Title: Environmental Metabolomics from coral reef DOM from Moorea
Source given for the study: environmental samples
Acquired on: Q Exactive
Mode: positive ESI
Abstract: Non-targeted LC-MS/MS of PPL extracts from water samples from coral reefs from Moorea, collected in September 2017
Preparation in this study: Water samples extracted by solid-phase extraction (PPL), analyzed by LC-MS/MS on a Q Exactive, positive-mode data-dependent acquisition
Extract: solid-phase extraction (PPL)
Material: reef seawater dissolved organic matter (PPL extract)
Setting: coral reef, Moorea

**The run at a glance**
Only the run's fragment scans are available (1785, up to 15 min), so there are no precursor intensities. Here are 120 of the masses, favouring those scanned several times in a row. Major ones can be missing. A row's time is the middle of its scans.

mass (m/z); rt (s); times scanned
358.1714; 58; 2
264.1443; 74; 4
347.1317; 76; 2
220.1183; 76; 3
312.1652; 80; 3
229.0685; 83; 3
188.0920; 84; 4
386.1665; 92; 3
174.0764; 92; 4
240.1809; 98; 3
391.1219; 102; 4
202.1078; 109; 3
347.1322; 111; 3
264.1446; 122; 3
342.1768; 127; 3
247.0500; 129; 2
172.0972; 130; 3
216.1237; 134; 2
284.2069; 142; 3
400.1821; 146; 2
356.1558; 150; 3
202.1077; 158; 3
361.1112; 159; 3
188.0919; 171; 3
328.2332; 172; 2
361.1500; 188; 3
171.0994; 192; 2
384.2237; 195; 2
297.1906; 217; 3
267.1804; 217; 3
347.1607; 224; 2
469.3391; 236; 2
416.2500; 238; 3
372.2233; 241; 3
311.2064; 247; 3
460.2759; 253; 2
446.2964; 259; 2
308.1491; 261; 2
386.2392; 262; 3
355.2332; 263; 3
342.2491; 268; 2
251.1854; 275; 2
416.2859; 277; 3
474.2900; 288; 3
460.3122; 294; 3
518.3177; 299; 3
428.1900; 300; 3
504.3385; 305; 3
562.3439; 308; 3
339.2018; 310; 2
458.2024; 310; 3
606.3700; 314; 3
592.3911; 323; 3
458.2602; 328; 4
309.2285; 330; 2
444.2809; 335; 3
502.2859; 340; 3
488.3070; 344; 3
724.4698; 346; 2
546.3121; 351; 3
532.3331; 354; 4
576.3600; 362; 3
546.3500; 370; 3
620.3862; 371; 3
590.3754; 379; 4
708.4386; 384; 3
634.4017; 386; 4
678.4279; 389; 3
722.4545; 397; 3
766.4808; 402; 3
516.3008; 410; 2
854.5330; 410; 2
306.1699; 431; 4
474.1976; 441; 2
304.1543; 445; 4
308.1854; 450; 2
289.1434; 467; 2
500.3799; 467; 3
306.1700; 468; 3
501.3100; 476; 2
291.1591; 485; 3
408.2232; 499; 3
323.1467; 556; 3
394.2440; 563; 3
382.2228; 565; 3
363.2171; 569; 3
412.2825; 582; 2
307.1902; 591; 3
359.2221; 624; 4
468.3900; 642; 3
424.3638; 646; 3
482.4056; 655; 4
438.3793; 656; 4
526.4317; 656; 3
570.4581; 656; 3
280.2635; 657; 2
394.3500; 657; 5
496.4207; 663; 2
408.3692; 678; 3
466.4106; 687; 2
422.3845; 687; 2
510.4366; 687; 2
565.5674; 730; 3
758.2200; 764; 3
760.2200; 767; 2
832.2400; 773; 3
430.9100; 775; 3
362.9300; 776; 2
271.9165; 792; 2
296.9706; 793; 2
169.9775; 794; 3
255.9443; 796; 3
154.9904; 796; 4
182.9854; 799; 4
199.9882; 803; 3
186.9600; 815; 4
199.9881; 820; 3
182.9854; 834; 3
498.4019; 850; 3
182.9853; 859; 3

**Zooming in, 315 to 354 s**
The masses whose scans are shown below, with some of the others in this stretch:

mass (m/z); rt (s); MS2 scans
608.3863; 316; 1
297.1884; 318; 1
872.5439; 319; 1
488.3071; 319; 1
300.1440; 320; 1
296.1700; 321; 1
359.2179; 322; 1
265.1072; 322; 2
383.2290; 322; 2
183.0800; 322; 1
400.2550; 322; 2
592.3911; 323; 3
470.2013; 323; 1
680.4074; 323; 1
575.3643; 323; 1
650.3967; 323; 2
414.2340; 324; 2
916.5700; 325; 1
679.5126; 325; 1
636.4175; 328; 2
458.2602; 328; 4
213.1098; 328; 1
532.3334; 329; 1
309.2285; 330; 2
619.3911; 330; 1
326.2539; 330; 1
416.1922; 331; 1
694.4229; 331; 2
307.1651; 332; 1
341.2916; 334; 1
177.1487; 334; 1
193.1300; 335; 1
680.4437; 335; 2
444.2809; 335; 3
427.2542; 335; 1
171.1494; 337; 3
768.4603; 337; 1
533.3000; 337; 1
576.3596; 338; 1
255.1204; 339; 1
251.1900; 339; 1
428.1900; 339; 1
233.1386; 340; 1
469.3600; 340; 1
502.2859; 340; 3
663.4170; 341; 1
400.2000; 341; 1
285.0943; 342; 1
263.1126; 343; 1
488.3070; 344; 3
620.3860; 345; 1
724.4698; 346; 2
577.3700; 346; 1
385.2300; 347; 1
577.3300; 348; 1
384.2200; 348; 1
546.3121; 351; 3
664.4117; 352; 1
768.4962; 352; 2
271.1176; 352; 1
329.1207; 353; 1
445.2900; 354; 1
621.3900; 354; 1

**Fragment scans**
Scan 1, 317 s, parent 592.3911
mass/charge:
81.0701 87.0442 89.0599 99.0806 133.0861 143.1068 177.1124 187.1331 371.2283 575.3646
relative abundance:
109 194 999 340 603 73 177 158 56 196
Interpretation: Likely formula C26H54O13 ([M+NH4]+, ion C26H58NO13+). Confidence 0.98.
Annotated peaks:
  575.3646 C26H55O13+ (loss of NH3)
  371.2283 C16H35O9+
  187.1331 C10H19O3+
  177.1124 C8H17O4+
  143.1068 C8H15O2+
  133.0861 C6H13O3+
  99.0806 C6H11O+
  89.0599 C4H9O2+
  87.0442 C4H7O2+
  81.0701 C6H9+

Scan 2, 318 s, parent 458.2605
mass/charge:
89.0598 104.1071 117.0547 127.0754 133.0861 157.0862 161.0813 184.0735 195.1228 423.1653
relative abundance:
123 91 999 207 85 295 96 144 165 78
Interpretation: Likely formula C19H36O11 ([M+NH4]+, ion C19H40NO11+). Confidence 0.96.
Annotated peaks:
  195.1228 C8H19O5+
  161.0813 C7H13O4+
  157.0862 C8H13O3+
  133.0861 C6H13O3+
  127.0754 C7H11O2+
  117.0547 C5H9O3+
  89.0598 C4H9O2+

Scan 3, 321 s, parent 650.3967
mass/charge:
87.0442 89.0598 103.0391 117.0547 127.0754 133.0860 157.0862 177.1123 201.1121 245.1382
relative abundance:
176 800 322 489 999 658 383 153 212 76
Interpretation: Likely formula C28H56O15 ([M+NH4]+, ion C28H60NO15+). Confidence 0.89.
Annotated peaks:
  245.1382 C12H21O5+
  201.1121 C10H17O4+
  177.1123 C8H17O4+
  157.0862 C8H13O3+
  133.0860 C6H13O3+
  127.0754 C7H11O2+
  117.0547 C5H9O3+
  103.0391 C4H7O3+
  89.0598 C4H9O2+
  87.0442 C4H7O2+

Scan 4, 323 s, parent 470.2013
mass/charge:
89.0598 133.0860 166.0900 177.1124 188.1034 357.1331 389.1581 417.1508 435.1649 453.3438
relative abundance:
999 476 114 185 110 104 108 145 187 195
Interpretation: Likely formula C22H28O10 ([M+NH4]+, ion C22H32NO10+). Confidence 0.89.
Annotated peaks:
  435.1649 C22H27O9+ (loss of H2O + NH3)
  357.1331 C20H21O6+
  177.1124 C8H17O4+
  133.0860 C6H13O3+
  89.0598 C4H9O2+

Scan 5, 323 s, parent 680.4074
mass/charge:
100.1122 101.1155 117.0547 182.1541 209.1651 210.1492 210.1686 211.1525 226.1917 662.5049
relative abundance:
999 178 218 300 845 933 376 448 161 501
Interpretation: Ion formula probably C29H62NO16+. A better scan would help confirm this.

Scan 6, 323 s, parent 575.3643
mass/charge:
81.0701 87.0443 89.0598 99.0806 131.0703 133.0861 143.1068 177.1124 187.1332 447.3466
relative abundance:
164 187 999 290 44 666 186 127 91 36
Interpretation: Elutes with scan 1, and the two masses fit one molecule, C26H54O13, as [M+NH4]+ there and [M+H]+ here. The ion is then C26H55O13+.
Chance of each structure for C26H54O13 [M+H]+:
  CCC(CO)(COCCOCCOCCOCCOCCO)COCCOCCOCCOCCOCCO (in silico), p=0.11
  something else, p=0.89
Annotated peaks:
  187.1332 C10H19O3+
  177.1124 C8H17O4+
  143.1068 C8H15O2+
  133.0861 C6H13O3+
  131.0703 C6H11O3+
  99.0806 C6H11O+
  89.0598 C4H9O2+
  87.0443 C4H7O2+
  81.0701 C6H9+

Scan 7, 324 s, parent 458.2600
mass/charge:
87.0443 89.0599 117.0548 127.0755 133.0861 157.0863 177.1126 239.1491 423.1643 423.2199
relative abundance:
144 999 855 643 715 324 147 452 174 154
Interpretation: Likely formula C19H36O11 ([M+NH4]+, ion C19H40NO11+). Confidence 0.92.
Annotated peaks:
  239.1491 C10H23O6+
  177.1126 C8H17O4+
  157.0863 C8H13O3+
  133.0861 C6H13O3+
  127.0755 C7H11O2+
  117.0548 C5H9O3+
  89.0599 C4H9O2+
  87.0443 C4H7O2+

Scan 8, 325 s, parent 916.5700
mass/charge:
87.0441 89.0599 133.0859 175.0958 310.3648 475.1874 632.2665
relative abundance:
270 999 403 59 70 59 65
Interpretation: Likely OCCOCCOCCOCCOCCOCCOCCOCCOCCOCCOCCOCCOCCOCCOCCOCCOCCOCCOCCOCCO (C40H82O21, [M+NH4]+). Confidence 0.75.
Chance of each structure for C40H82O21 [M+NH4]+:
  OCCOCCOCCOCCOCCOCCOCCOCCOCCOCCOCCOCCOCCOCCOCCOCCOCCOCCOCCOCCO, p=0.75
  something else, p=0.25
Annotated peaks:
  175.0958 C8H15O4+
  133.0859 C6H13O3+ (piece *CCOCCOCCO)
  89.0599 C4H9O2+ (piece *CCOCCO)
  87.0441 C4H7O2+

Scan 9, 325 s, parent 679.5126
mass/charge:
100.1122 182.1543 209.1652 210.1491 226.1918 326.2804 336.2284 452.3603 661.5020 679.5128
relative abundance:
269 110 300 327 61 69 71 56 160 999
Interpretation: Tentatively O=C1CCCCC(=O)NCCCCCCNC(=O)CCCCC(=O)NCCCCCCNC(=O)CCCCC(=O)NCCCCCCN1 or a related isomer (C36H66N6O6, [M+H]+). Confidence 0.51. Class: Lactams.
Chance of each structure for C36H66N6O6 [M+H]+:
  O=C1CCCCC(=O)NCCCCCCNC(=O)CCCCC(=O)NCCCCCCNC(=O)CCCCC(=O)NCCCCCCN1, p=0.35
  something else, p=0.65
Annotated peaks:
  679.5128 precursor
  661.5020 C36H65N6O5+ (loss of H2O)
  452.3603 C24H46N5O3+
  336.2284 C18H30N3O3+
  326.2804 C18H36N3O2+
  226.1918 C12H24N3O+
  210.1491 C12H20NO2+
  209.1652 C12H21N2O+
  182.1543 C11H20NO+
  100.1122 C6H14N+

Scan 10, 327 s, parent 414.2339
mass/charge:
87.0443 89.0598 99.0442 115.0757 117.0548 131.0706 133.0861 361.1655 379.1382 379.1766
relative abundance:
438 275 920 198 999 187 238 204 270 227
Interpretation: Likely formula C17H32O10 ([M+NH4]+, ion C17H36NO10+). A better scan would help confirm this. Confidence 0.83.
Annotated peaks:
  133.0861 C6H13O3+
  131.0706 C6H11O3+
  117.0548 C5H9O3+
  115.0757 C6H11O2+
  99.0442 C5H7O2+
  89.0598 C4H9O2+
  87.0443 C4H7O2+

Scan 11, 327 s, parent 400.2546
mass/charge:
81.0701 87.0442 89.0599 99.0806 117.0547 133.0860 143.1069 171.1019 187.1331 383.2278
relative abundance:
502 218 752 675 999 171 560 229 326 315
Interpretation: Likely formula C17H34O9 ([M+NH4]+, ion C17H38NO9+). Confidence 0.87.
Annotated peaks:
  383.2278 C17H35O9+ (loss of NH3)
  187.1331 C10H19O3+
  171.1019 C9H15O3+
  143.1069 C8H15O2+
  133.0860 C6H13O3+
  117.0547 C5H9O3+
  99.0806 C6H11O+
  89.0599 C4H9O2+
  87.0442 C4H7O2+
  81.0701 C6H9+

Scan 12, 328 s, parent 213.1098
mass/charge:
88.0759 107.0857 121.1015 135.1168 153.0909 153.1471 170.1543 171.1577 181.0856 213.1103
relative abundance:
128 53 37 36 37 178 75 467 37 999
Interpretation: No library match. No confident formula. By mass alone: 88.0759 C4H10NO+.

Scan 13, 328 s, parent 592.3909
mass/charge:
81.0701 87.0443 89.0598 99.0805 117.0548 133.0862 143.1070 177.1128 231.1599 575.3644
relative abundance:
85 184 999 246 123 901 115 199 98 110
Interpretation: Likely formula C26H54O13 ([M+NH4]+, ion C26H58NO13+). Confidence 0.95.
Annotated peaks:
  575.3644 C26H55O13+ (loss of NH3)
  231.1599 C12H23O4+
  177.1128 C8H17O4+
  143.1070 C8H15O2+
  133.0862 C6H13O3+
  117.0548 C5H9O3+
  99.0805 C6H11O+
  89.0598 C4H9O2+
  87.0443 C4H7O2+
  81.0701 C6H9+

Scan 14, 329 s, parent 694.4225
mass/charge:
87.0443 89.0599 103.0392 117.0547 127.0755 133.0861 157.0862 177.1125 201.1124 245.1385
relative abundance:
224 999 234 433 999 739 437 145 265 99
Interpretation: Ion formula probably C30H64NO16+. Confidence 0.75.
Annotated peaks:
  245.1385 C12H21O5+
  201.1124 C10H17O4+
  177.1125 C8H17O4+
  157.0862 C8H13O3+
  133.0861 C6H13O3+
  127.0755 C7H11O2+
  117.0547 C5H9O3+
  103.0392 C4H7O3+
  89.0599 C4H9O2+
  87.0443 C4H7O2+

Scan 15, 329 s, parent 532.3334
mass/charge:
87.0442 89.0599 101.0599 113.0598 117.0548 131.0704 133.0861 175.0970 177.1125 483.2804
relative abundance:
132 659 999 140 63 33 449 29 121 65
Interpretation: Likely formula C23H46O12 ([M+NH4]+, ion C23H50NO12+). Confidence 0.95.
Chance of each structure for C23H46O12 [M+NH4]+:
  COC(=O)CCCOCCOCCOCCOCCOCCOCCOCCOCCOCCO (in silico), p=0.04
  CCOC(=O)CCOCCOCCOCCOCCOCCOCCOCCOCCOCCO, p=0.04
  OCCOCCOCCOCCOCCOCCOCCOCCOCCOCCOCC1CO1, p=0.03
  something else, p=0.89
Annotated peaks:
  483.2804 C22H43O11+
  177.1125 C8H17O4+
  133.0861 C6H13O3+
  117.0548 C5H9O3+
  113.0598 C6H9O2+
  101.0599 C5H9O2+
  89.0599 C4H9O2+
  87.0442 C4H7O2+

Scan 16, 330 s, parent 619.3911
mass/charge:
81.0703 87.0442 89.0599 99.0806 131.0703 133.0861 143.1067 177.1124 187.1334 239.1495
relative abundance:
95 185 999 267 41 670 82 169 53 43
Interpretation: Ion formula probably C28H59O14+. Confidence 0.65.
Annotated peaks:
  239.1495 C10H23O6+
  187.1334 C10H19O3+
  177.1124 C8H17O4+
  143.1067 C8H15O2+
  133.0861 C6H13O3+
  131.0703 C6H11O3+
  99.0806 C6H11O+
  89.0599 C4H9O2+
  87.0442 C4H7O2+
  81.0703 C6H9+

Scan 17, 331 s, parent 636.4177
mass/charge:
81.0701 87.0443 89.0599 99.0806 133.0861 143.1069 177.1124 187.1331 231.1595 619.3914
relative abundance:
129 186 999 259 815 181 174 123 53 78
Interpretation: Likely formula C28H58O14 ([M+NH4]+, ion C28H62NO14+). Confidence 0.99.
Annotated peaks:
  619.3914 C28H59O14+ (loss of NH3)
  231.1595 C12H23O4+
  187.1331 C10H19O3+
  177.1124 C8H17O4+
  143.1069 C8H15O2+
  133.0861 C6H13O3+
  99.0806 C6H11O+
  89.0599 C4H9O2+
  87.0443 C4H7O2+
  81.0701 C6H9+

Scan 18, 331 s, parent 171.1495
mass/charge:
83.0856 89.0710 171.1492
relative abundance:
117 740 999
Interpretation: Likely formula C9H18N2O ([M+H]+, ion C9H19N2O+). Confidence 0.93.
Chance of each structure for C9H18N2O [M+H]+:
  2-amino-N-cyclohexylpropanamide, CC(N)C(=O)NC1CCCCC1, p=0.08
  2-(methylamino)-N-(1-methylcyclopentyl)acetamide, CNCC(=O)NC1(C)CCCC1, p=0.04
  1-Cyclohexyl-3-ethylurea, CCNC(=O)NC1CCCCC1, p=0.04
  something else, p=0.84
Annotated peaks:
  171.1492 precursor
  89.0710 C3H9N2O+ (loss of C6H10)
  83.0856 C6H11+ (loss of C3H8N2O)

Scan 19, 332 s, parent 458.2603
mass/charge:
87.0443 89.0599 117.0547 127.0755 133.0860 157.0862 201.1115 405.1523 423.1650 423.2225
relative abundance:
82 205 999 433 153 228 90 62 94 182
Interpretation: Likely formula C19H36O11 ([M+NH4]+, ion C19H40NO11+). Confidence 0.92.
Annotated peaks:
  423.2225 C19H35O10+ (loss of H2O + NH3)
  201.1115 C10H17O4+
  157.0862 C8H13O3+
  133.0860 C6H13O3+
  127.0755 C7H11O2+
  117.0547 C5H9O3+
  89.0599 C4H9O2+
  87.0443 C4H7O2+

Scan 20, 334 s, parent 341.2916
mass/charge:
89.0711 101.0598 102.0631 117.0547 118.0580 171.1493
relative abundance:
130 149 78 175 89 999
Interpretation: Ion formula probably C18H37N4O2+. Confidence 0.88.
Annotated peaks:
  171.1493 C9H19N2O+
  101.0598 C5H9O2+
  89.0711 C3H9N2O+

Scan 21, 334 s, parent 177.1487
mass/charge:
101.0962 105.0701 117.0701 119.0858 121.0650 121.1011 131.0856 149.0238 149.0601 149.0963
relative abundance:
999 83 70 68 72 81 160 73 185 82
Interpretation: Likely formula C9H20O3 ([M+H]+, ion C9H21O3+). Confidence 0.88.
Annotated peaks:
  101.0962 C6H13O+ (loss of C3H8O2)

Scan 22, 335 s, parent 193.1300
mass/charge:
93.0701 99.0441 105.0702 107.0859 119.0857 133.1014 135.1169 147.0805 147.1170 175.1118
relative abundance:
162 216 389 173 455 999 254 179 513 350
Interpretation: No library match. No confident formula.

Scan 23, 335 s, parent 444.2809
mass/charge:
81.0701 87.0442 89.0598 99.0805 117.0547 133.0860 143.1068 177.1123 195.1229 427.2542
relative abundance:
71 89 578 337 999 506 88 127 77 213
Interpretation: Likely formula C19H38O10 ([M+NH4]+, ion C19H42NO10+). Confidence 0.94.
Annotated peaks:
  427.2542 C19H39O10+ (loss of NH3)
  195.1229 C8H19O5+
  177.1123 C8H17O4+
  143.1068 C8H15O2+
  133.0860 C6H13O3+
  117.0547 C5H9O3+
  99.0805 C6H11O+
  89.0598 C4H9O2+
  87.0442 C4H7O2+
  81.0701 C6H9+

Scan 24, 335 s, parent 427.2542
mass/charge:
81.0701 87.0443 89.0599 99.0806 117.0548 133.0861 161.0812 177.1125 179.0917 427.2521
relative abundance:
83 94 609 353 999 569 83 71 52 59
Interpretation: Comes out with scan 23, and together they fit one molecule, C19H38O10, as [M+NH4]+ there and [M+H]+ here. That would make the ion C19H39O10+.
Annotated peaks:
  427.2521 precursor
  179.0917 C7H15O5+
  177.1125 C8H17O4+
  161.0812 C7H13O4+
  133.0861 C6H13O3+
  117.0548 C5H9O3+
  99.0806 C6H11O+
  89.0599 C4H9O2+
  87.0443 C4H7O2+
  81.0701 C6H9+

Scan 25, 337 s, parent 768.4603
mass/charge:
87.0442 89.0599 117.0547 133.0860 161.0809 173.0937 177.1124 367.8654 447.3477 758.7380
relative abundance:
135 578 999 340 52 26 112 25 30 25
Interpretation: Tentatively COC(=O)COCCOCCOCCOCCOCCOCCOCCOCCOCCOCCOCCOCCOCCOCCOCCO (C33H66O18, [M+NH4]+). Confidence 0.52.
Chance of each structure for C33H66O18 [M+NH4]+:
  COC(=O)COCCOCCOCCOCCOCCOCCOCCOCCOCCOCCOCCOCCOCCOCCOCCO, p=0.52
  O=C(O)CCOCCOCCOCCOCCOCCOCCOCCOCCOCCOCCOCCOCCOCCOCCOCCO, p=0.09
  something else, p=0.39
Annotated peaks:
  177.1124 C8H17O4+
  161.0809 C7H13O4+
  133.0860 C6H13O3+
  117.0547 C5H9O3+
  89.0599 C4H9O2+
  87.0442 C4H7O2+

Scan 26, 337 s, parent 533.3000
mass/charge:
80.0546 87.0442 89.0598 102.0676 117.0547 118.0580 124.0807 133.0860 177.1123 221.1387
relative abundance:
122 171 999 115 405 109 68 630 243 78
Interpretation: Tentatively COC(=O)COCCOCCOCCOCCOCCOCCOCCOCCOCC(=O)OC or a related isomer (C22H42O13, [M+NH4]+). The selected precursor is its M+1 isotope peak. Confidence 0.51.

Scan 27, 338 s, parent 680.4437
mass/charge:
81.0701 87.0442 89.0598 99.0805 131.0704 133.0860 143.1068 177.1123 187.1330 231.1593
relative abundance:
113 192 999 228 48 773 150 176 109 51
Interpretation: Tentatively OCCOCCOCCOCCOCCOCCOCCCCOCCOCCOCCOCCOCCOCCOCCO or a related isomer (C30H62O15, [M+NH4]+). Confidence 0.52. Class: Organooxygen compounds.
Annotated peaks:
  231.1593 C12H23O4+
  187.1330 C10H19O3+
  177.1123 C8H17O4+
  143.1068 C8H15O2+
  133.0860 C6H13O3+
  131.0704 C6H11O3+
  99.0805 C6H11O+
  89.0598 C4H9O2+
  87.0442 C4H7O2+
  81.0701 C6H9+

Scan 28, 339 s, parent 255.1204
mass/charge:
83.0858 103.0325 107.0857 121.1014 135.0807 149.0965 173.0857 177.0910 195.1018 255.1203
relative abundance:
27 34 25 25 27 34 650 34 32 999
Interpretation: Ion formula probably C11H20NaO5+. A better scan would help confirm this.

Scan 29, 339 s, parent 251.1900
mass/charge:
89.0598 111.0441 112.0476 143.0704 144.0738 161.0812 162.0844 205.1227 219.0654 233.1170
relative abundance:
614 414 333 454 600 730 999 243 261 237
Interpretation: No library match. No confident formula.

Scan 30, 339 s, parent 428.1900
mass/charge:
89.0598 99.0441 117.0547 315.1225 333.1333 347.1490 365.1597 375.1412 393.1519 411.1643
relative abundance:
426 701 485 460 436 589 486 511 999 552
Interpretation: Likely formula C20H26O9 ([M+NH4]+, ion C20H30NO9+). Confidence 0.96.
Annotated peaks:
  411.1643 C20H27O9+ (loss of NH3)
  365.1597 C19H25O7+ (loss of CH5NO2)
  347.1490 C19H23O6+
  333.1333 C18H21O6+
  315.1225 C18H19O5+
  117.0547 C5H9O3+
  99.0441 C5H7O2+
  89.0598 C4H9O2+

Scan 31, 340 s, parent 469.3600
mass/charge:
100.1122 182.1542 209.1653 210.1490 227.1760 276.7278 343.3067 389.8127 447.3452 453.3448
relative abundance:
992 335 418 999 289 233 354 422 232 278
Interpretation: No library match. No confident formula. By mass alone: 100.1122 C6H14N+.

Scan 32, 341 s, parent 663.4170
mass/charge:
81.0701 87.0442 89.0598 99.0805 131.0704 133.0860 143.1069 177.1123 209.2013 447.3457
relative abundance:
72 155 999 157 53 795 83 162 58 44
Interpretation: Likely formula C30H62O15 ([M+H]+, ion C30H63O15+). Confidence 0.74.
Annotated peaks:
  177.1123 C8H17O4+
  143.1069 C8H15O2+
  133.0860 C6H13O3+
  131.0704 C6H11O3+
  99.0805 C6H11O+
  89.0598 C4H9O2+
  87.0442 C4H7O2+
  81.0701 C6H9+

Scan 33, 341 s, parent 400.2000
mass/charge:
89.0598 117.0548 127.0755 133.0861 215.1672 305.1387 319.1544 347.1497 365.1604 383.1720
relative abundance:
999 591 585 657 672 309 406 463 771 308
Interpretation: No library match. No confident formula. By mass alone: 133.0861 C6H13O3+, 127.0755 C7H11O2+, 117.0548 C5H9O3+, 89.0598 C4H9O2+.

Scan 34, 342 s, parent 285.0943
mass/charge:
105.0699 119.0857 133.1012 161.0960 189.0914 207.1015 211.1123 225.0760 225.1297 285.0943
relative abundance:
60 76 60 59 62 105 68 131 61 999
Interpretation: Likely formula C11H18O7 ([M+Na]+, ion C11H18NaO7+). This ion alone may not settle the call. Confidence 0.93.
Annotated peaks:
  285.0943 precursor
  225.0760 C11H13O5+
  133.1012 C10H13+
  119.0857 C9H11+
  105.0699 C8H9+

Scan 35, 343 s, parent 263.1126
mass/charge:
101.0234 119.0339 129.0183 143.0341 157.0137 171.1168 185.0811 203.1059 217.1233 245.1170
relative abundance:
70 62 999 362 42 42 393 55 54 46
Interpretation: Elutes with scan 34, and together they fit one molecule, C11H18O7, as [M+Na]+ there and [M+H]+ here. So this ion is probably C11H19O7+.
Chance of each structure for C11H18O7 [M+H]+:
  CCCCOC(=O)CC(O)(CC(=O)OC)C(=O)O (in silico), p=0.05
  CCCCOC(=O)CC(O)(CC(=O)O)C(=O)OC (in silico), p=0.04
  CCCOC(=O)CC(O)(CC(=O)OC)C(=O)OC, p=0.03
  something else, p=0.88
Annotated peaks:
  185.0811 C9H13O4+ (loss of C2H6O3)
  143.0341 C6H7O4+
  129.0183 C5H5O4+
  119.0339 C4H7O4+
  101.0234 C4H5O3+

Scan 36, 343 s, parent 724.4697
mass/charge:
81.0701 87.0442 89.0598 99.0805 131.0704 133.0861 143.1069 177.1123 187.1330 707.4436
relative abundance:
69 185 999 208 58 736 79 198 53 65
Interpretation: Ion formula probably C32H70NO16+. Confidence 0.59.
Chance of each structure for C32H66O16 [M+NH4]+:
  OCCOCCOCCOCCOCCOCCOCCOCCCCOCCOCCOCCOCCOCCOCCOCCO (in silico), p=0.11
  CCOCCOCCOCCOCCOCCOCCOCCOCCOCCOCCOCCOCCOCCOCCOCCO, p=0.04
  something else, p=0.85
Annotated peaks:
  707.4436 C32H67O16+ (loss of NH3)
  187.1330 C10H19O3+
  177.1123 C8H17O4+
  143.1069 C8H15O2+
  133.0861 C6H13O3+
  131.0704 C6H11O3+
  99.0805 C6H11O+
  89.0598 C4H9O2+
  87.0442 C4H7O2+
  81.0701 C6H9+

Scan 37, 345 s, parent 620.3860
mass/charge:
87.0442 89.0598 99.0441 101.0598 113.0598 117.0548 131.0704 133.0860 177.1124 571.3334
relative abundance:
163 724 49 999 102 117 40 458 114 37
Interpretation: Tentatively CCOC(=O)CCOCCOCCOCCOCCOCCOCCOCCOCCOCCOCCOCCO (C27H54O14, [M+NH4]+). Confidence 0.51.
Chance of each structure for C27H54O14 [M+NH4]+:
  CCOC(=O)CCOCCOCCOCCOCCOCCOCCOCCOCCOCCOCCOCCO, p=0.51
  CCC(=O)OCCOCCOCCOCCOCCOCCOCCOCCOCCOCCOCCOCCO (in silico), p=0.03
  something else, p=0.46
Annotated peaks:
  177.1124 C8H17O4+
  133.0860 C6H13O3+
  131.0704 C6H11O3+
  117.0548 C5H9O3+
  113.0598 C6H9O2+
  101.0598 C5H9O2+
  99.0441 C5H7O2+
  89.0598 C4H9O2+
  87.0442 C4H7O2+

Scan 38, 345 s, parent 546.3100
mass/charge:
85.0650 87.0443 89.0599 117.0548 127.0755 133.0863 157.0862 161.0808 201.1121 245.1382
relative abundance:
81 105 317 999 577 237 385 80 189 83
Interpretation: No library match. Tentative formulas, best first: C27H48NO8S+, score 0.84. Assuming C27H48NO8S+: assigned product ions: 245.1382 C12H21O5+, 201.1121 C10H17O4+, 161.0808 C7H13O4+, 157.0862 C8H13O3+, 127.0755 C7H11O2+, 117.0548 C5H9O3+, 87.0443 C4H7O2+, 85.0650 C5H9O+.

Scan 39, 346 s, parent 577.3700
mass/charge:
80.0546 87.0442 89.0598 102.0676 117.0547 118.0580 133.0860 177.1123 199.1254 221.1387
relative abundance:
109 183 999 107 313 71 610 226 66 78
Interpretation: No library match. Tentative formulas, best first: C28H53N2O10+, score 0.26. By mass alone: 133.0860 C6H13O3+, 117.0547 C5H9O3+, 89.0598 C4H9O2+, 87.0442 C4H7O2+.

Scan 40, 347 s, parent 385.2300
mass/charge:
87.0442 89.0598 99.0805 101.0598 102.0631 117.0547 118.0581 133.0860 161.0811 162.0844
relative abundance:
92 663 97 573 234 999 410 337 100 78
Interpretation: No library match. No confident formula. By mass alone: 161.0811 C7H13O4+, 133.0860 C6H13O3+, 117.0547 C5H9O3+, 101.0598 C5H9O2+, 99.0805 C6H11O+, 89.0598 C4H9O2+, 87.0442 C4H7O2+.

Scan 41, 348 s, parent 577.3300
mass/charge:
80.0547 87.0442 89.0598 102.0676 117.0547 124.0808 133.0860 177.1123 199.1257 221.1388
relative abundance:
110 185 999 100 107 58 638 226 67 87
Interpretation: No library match. Tentative formulas, best first: C32H50O7P+, score 0.30. By mass alone: 133.0860 C6H13O3+, 117.0547 C5H9O3+, 89.0598 C4H9O2+, 87.0442 C4H7O2+.

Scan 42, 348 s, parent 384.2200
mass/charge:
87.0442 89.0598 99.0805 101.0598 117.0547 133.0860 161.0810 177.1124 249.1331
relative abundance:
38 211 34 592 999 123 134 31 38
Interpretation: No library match. Tentative formulas, best first: C20H34NO4S+, score 0.38. By mass alone: 161.0810 C7H13O4+, 133.0860 C6H13O3+, 117.0547 C5H9O3+, 101.0598 C5H9O2+, 89.0598 C4H9O2+.

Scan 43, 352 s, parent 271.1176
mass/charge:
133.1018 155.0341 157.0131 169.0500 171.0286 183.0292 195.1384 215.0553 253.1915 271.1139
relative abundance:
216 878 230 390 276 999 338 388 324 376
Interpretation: The ion is C13H19O6+. Confidence 0.91.
Annotated peaks:
  215.0553 C9H11O6+ (loss of C4H8)
  183.0292 C8H7O5+ (loss of C5H12O)
  171.0286 C7H7O5+
  169.0500 C8H9O4+
  157.0131 C6H5O5+
  155.0341 C7H7O4+
  133.1018 C10H13+

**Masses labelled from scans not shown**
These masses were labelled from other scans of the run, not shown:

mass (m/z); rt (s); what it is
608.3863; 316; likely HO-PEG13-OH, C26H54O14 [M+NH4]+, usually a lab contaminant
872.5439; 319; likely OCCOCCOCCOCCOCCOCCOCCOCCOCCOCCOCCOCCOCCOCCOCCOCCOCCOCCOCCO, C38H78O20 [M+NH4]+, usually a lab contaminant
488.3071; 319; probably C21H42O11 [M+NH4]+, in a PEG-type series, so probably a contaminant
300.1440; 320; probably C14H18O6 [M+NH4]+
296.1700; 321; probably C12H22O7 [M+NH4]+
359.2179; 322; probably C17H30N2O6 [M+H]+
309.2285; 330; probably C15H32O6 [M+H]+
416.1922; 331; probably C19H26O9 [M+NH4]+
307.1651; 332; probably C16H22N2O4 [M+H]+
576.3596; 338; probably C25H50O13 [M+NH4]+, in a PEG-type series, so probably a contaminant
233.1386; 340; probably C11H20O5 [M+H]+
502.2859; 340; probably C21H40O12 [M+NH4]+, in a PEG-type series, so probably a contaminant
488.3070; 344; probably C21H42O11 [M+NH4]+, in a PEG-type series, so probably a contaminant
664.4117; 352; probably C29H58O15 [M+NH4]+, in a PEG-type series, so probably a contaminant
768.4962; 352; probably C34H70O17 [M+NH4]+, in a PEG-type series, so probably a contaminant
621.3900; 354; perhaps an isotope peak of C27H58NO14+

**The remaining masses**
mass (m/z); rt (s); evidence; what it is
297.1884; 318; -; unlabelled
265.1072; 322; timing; probably [M+H-H2O]+ of the molecule that gives 300.1440 (C14H18O6)
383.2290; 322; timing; probably [M+H]+ of the molecule that gives 400.2550 (C17H34O9), in a PEG-type series, so probably a contaminant
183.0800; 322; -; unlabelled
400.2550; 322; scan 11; probably C17H34O9 [M+NH4]+, in a PEG-type series, so probably a contaminant
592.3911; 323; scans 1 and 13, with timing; probably [M+NH4]+ of the molecule that gives 575.3643 (C26H54O13), in a PEG-type series, so probably a contaminant
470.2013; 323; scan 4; probably C22H28O10 [M+NH4]+
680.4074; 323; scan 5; tentatively C29H62NO16+, in a PEG-type series, so probably a contaminant
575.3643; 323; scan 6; probably C26H54O13 [M+H]+, in a PEG-type series, so probably a contaminant
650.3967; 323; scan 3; probably C28H56O15 [M+NH4]+, in a PEG-type series, so probably a contaminant
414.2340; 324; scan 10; probably C17H32O10 [M+NH4]+, in a PEG-type series, so probably a contaminant
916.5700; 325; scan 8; likely OCCOCCOCCOCCOCCOCCOCCOCCOCCOCCOCCOCCOCCOCCOCCOCCOCCOCCOCCOCCO, C40H82O21 [M+NH4]+, usually a lab contaminant
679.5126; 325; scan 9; tentatively O=C1CCCCC(=O)NCCCCCCNC(=O)CCCCC(=O)NCCCCCCNC(=O)CCCCC(=O)NCCCCCCN1 or an isomer, C36H66N6O6 [M+H]+, usually a lab contaminant
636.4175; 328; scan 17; probably C28H58O14 [M+NH4]+, in a PEG-type series, so probably a contaminant
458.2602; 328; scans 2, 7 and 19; probably C19H36O11 [M+NH4]+, in a PEG-type series, so probably a contaminant
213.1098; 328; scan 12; unlabelled
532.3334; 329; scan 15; probably C23H46O12 [M+NH4]+, in a PEG-type series, so probably a contaminant
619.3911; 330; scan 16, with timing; probably [M+H]+ of the molecule that gives 636.4175 (C28H58O14), in a PEG-type series, so probably a contaminant
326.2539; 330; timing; probably [M+NH4]+ of the molecule that gives 309.2285 (C15H32O6)
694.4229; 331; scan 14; tentatively C30H64NO16+, in a PEG-type series, so probably a contaminant
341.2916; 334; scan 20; tentatively C18H37N4O2+
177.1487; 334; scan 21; probably C9H20O3 [M+H]+
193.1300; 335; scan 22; unlabelled
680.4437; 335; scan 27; tentatively OCCOCCOCCOCCOCCOCCOCCCCOCCOCCOCCOCCOCCOCCOCCO or an isomer, C30H62O15 [M+NH4]+, usually a lab contaminant
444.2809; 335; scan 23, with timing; probably [M+NH4]+ of the molecule that gives 427.2542 (C19H38O10)
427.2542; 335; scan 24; probably C19H38O10 [M+H]+
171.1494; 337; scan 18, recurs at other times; probably C9H18N2O [M+H]+ (perhaps background, or a peak's tail)
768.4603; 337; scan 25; tentatively COC(=O)COCCOCCOCCOCCOCCOCCOCCOCCOCCOCCOCCOCCOCCOCCOCCO, C33H66O18 [M+NH4]+, usually a lab contaminant
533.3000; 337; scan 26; perhaps an isotope peak of C22H46NO13+
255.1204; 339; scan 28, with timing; probably [M+Na]+ of the molecule that gives 233.1386 (C11H20O5)
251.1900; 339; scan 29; unlabelled
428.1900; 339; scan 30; probably C20H26O9 [M+NH4]+
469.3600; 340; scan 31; unlabelled
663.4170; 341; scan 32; probably C30H62O15 [M+H]+, in a PEG-type series, so probably a contaminant
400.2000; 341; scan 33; unlabelled
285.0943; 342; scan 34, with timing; probably [M+Na]+ of the molecule that gives 263.1126 (C11H18O7)
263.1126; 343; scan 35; probably C11H18O7 [M+H]+
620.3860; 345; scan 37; tentatively CCOC(=O)CCOCCOCCOCCOCCOCCOCCOCCOCCOCCOCCOCCO, C27H54O14 [M+NH4]+, usually a lab contaminant
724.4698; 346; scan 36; tentatively C32H70NO16+, in a PEG-type series, so probably a contaminant
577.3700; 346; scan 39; unlabelled
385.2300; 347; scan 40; unlabelled
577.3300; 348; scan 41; unlabelled
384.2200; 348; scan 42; unlabelled
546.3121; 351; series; likely a PEG-type polymer or detergent, in a series 44.026 Da apart in neutral mass
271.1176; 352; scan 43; C13H19O6+
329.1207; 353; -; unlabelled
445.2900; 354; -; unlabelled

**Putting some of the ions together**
- At 320 s, 2 masses probably come from one molecule, C14H18O6: 300.1440 [M+NH4]+ and 265.1072 [M+H-H2O]+.
- At 322 s, 2 masses probably come from one molecule, C17H34O9, in a PEG-type series, so probably a contaminant: 400.2550 [M+NH4]+ and 383.2290 [M+H]+.
- At 323 s, 2 masses probably come from one molecule, C26H54O13, in a PEG-type series, so probably a contaminant: 575.3643 [M+H]+ and 592.3911 [M+NH4]+.
- At 328 s, 2 masses probably come from one molecule, C28H58O14, in a PEG-type series, so probably a contaminant: 636.4175 [M+NH4]+ and 619.3911 [M+H]+.
- At 330 s, 2 masses probably come from one molecule, C15H32O6: 309.2285 [M+H]+ and 326.2539 [M+NH4]+.
- At 335 s, 2 masses probably come from one molecule, C19H38O10: 427.2542 [M+H]+ and 444.2809 [M+NH4]+.
- At 340 s, 2 masses probably come from one molecule, C11H20O5: 233.1386 [M+H]+ and 255.1204 [M+Na]+.
- At 343 s, 2 masses probably come from one molecule, C11H18O7: 263.1126 [M+H]+ and 285.0943 [M+Na]+.